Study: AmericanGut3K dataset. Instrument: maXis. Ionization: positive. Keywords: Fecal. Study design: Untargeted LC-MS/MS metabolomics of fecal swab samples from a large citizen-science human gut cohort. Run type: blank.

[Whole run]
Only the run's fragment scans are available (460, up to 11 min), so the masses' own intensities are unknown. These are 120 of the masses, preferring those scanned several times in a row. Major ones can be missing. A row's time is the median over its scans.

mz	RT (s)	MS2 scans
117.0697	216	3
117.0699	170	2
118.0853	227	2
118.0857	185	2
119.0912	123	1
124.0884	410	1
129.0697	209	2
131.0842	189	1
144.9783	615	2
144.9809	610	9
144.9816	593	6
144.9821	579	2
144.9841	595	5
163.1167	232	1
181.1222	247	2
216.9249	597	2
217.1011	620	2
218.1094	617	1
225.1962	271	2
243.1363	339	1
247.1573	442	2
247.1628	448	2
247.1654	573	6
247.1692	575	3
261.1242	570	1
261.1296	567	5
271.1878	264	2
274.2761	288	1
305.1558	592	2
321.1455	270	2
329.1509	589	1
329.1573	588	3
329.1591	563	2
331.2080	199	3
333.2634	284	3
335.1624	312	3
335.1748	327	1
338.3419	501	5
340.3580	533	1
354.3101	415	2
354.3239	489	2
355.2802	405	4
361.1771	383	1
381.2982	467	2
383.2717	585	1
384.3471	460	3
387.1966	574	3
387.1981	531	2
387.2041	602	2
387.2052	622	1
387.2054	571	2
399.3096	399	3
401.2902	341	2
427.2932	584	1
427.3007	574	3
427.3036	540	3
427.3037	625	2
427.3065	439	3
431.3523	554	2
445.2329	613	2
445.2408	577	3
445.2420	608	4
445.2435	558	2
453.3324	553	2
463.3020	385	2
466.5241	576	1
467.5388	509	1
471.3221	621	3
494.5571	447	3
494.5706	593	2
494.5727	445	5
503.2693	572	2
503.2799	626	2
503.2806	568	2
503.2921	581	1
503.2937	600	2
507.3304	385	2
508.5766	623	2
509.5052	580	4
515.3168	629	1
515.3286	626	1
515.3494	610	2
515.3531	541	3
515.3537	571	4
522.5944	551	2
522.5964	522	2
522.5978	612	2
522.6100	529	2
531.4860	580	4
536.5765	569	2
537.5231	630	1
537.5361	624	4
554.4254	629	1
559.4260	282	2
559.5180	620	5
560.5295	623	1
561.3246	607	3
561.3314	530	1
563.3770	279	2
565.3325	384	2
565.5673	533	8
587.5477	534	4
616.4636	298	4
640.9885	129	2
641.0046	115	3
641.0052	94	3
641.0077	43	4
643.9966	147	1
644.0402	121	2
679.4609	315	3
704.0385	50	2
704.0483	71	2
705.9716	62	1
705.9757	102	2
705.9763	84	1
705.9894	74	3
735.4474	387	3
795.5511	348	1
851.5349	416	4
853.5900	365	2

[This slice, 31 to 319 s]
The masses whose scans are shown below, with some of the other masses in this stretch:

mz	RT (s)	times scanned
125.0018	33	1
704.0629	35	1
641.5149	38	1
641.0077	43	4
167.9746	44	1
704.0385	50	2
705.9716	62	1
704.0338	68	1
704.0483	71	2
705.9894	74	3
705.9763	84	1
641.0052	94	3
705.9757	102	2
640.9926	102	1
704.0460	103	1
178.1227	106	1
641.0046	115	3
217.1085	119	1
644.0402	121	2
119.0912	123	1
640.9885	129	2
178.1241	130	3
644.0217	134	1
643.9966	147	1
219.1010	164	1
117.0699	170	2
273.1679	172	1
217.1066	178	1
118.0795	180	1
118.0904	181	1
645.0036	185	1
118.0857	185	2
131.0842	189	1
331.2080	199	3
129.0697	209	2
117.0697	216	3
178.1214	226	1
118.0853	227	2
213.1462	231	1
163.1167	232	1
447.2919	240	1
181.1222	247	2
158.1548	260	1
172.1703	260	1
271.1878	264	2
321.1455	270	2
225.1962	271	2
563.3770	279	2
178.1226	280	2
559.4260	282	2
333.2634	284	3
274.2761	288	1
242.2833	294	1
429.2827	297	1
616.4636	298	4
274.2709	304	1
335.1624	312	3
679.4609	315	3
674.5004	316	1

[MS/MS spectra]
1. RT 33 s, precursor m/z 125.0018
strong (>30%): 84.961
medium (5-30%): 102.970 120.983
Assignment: Likely inorganic or metal-containing ion.

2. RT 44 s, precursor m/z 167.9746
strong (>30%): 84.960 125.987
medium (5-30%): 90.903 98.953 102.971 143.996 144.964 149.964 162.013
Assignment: Likely inorganic or metal-containing ion.

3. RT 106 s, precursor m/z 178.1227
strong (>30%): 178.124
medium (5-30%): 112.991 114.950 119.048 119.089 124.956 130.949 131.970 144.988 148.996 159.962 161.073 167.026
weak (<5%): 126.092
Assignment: Ion formula probably C11H16NO+.

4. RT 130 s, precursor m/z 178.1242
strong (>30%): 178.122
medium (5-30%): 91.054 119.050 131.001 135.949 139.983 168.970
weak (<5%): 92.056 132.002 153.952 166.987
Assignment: Neutral losses: C3H9N to 119.050. By mass alone: 91.054 C7H7+.

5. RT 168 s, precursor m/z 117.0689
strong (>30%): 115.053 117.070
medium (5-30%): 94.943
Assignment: Ion formula C9H9+; adduct and structure open.

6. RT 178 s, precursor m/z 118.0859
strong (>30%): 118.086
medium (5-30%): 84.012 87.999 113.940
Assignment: Ion formula probably C5H12NO2+.

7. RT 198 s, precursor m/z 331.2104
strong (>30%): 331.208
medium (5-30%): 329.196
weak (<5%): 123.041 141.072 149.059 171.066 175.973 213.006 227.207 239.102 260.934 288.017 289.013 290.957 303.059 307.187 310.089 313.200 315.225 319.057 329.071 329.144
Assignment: Ranked ion formulas (unconfirmed): C17H31O6+, score 0.13.

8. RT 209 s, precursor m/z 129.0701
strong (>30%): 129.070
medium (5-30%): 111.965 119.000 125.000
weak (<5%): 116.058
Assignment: Ion formula probably C10H9+.

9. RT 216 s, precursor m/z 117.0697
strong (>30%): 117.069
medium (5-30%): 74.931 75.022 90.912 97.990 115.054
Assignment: Ion formula C9H9+; adduct and structure open.

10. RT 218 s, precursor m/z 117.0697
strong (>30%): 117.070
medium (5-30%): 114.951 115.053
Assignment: Ion formula C9H9+; adduct and structure open. This scan alone may not settle the call.

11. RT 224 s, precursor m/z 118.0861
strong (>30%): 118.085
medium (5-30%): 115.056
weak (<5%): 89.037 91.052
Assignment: Ion formula C5H12NO2+; adduct and structure open.

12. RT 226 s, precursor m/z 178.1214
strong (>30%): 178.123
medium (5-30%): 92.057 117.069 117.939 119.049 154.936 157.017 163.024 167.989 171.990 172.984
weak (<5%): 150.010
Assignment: Ion formula probably C11H16NO+. This scan alone may not settle the call.

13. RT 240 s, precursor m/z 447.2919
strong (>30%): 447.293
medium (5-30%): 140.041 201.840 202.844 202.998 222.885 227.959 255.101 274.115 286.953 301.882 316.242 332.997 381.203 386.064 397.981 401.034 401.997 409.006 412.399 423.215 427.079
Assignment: Ion formula probably C21H44NaO8+. Another ion of the same compound would help confirm this.

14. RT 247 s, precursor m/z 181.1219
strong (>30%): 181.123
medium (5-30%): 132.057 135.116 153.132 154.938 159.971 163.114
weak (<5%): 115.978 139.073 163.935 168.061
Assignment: Tentatively Dihydroactinidiolide, CC1(C)CCCC2(C)OC(=O)C=C12 (C11H16O2, [M+H]+).

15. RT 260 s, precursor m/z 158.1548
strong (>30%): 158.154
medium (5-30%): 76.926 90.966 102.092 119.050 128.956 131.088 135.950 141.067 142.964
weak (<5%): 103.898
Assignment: Ion formula probably C9H20NO+. This scan alone may not settle the call.

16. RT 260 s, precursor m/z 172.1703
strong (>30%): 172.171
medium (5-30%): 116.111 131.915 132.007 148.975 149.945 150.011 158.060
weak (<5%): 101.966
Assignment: Ion formula probably C10H22NO+. This scan alone may not settle the call.

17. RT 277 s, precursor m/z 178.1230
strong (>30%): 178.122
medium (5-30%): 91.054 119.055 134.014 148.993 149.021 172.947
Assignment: Ion formula C11H16NO+; adduct and structure open. This scan alone may not settle the call.

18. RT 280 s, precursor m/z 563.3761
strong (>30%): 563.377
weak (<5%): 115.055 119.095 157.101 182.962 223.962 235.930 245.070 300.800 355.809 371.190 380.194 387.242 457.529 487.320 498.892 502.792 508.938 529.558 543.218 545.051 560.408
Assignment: Ion formula probably C27H56NaO10+. Another ion of the same compound would help confirm this.

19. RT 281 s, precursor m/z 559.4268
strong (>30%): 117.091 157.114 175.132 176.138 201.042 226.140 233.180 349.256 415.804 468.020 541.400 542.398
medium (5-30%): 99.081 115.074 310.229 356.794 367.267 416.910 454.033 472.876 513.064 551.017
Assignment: Neutral losses: NH3 to 542.398. By mass alone: 99.081 C6H11O+.

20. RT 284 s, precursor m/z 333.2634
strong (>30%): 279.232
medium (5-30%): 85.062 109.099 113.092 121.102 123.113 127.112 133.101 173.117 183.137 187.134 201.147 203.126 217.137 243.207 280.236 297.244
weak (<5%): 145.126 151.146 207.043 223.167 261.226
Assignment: C18H37O5+; most likely C18H36O5 as [M+H]+. No structure assigned. This scan alone may not settle the call.
Peak assignments: 127.112 C8H15O+ | 133.101 C10H13+ | 173.117 C9H17O3+ | 183.137 C11H19O2+ | 201.147 C11H21O3+ | 279.232 C18H31O2+ (loss of 3 H2O) | 297.244 C18H33O3+ (loss of 2 H2O)

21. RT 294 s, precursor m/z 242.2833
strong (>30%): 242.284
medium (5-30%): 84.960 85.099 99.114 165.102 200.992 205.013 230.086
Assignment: Ion formula probably C16H36N+.

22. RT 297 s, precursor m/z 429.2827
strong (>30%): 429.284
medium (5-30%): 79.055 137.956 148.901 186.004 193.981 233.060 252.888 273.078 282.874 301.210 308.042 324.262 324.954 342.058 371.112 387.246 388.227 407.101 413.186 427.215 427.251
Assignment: Ion formula probably C21H42NaO7+. Another ion of the same compound would help confirm this.

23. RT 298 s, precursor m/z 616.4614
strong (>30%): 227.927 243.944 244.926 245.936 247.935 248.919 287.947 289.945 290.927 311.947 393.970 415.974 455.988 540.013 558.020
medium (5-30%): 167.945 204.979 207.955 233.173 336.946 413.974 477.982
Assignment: Ion formula probably C30H66NO11+. This scan alone may not settle the call. Some main peaks are unassigned, so the spectrum may be mixed.

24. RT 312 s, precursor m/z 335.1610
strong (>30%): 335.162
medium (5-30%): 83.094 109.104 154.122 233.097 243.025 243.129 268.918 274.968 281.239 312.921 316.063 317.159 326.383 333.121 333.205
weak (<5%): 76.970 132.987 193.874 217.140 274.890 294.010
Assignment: Ion formula probably C20H24NaO3+. Another ion of the same compound would help confirm this.

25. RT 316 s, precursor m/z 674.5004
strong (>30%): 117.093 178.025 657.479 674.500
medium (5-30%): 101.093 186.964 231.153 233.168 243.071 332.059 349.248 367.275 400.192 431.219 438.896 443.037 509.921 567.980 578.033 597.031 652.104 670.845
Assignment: Ion formula probably C33H72NO12+. This scan alone may not settle the call. Some main peaks are unassigned, so the spectrum may be mixed.

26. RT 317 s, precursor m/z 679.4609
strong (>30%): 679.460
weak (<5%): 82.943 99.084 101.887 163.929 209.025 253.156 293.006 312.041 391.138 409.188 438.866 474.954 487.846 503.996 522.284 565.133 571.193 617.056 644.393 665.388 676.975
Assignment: Ion formula probably C33H68NaO12+. Another ion of the same compound would help confirm this.

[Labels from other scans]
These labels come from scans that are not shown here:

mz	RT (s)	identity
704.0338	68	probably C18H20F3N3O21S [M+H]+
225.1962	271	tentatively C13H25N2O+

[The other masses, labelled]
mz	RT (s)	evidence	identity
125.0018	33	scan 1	probably an inorganic or metal-containing ion
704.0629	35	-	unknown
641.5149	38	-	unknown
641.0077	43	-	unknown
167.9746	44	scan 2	probably an inorganic or metal-containing ion
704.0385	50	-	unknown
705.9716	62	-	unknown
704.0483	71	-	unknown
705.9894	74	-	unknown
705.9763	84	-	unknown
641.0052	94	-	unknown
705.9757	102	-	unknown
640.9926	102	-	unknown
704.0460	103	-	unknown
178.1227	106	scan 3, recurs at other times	tentatively C11H16NO+ (perhaps background, or a peak's tail)
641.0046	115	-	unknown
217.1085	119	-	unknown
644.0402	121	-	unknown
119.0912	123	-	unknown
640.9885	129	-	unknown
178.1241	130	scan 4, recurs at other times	unknown (perhaps background, or a peak's tail)
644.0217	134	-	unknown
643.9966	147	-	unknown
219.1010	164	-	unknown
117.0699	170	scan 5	probably C9H9+
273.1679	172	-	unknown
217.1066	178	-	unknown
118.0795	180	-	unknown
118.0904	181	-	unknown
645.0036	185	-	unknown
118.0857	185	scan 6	tentatively C5H12NO2+
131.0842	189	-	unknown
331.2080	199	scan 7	unknown
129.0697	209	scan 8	tentatively C10H9+
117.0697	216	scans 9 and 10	probably C9H9+
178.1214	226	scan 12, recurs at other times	tentatively C11H16NO+ (perhaps background, or a peak's tail)
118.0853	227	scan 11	probably C5H12NO2+
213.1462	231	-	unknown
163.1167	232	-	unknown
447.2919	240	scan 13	tentatively C21H44NaO8+
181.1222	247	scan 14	tentatively Dihydroactinidiolide, C11H16O2 [M+H]+
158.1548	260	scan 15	tentatively C9H20NO+
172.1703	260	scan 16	tentatively C10H22NO+
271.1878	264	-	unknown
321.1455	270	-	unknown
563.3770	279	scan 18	tentatively C27H56NaO10+
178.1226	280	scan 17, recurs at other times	probably C11H16NO+ (perhaps background, or a peak's tail)
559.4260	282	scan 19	unknown
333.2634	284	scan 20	probably C18H36O5 [M+H]+
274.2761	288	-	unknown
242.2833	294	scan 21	tentatively C16H36N+
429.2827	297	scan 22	tentatively C21H42NaO7+
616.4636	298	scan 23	tentatively C30H66NO11+ (the spectrum may be mixed)
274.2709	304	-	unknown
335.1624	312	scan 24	tentatively C20H24NaO3+
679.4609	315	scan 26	tentatively C33H68NaO12+
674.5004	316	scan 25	tentatively C33H72NO12+ (the spectrum may be mixed)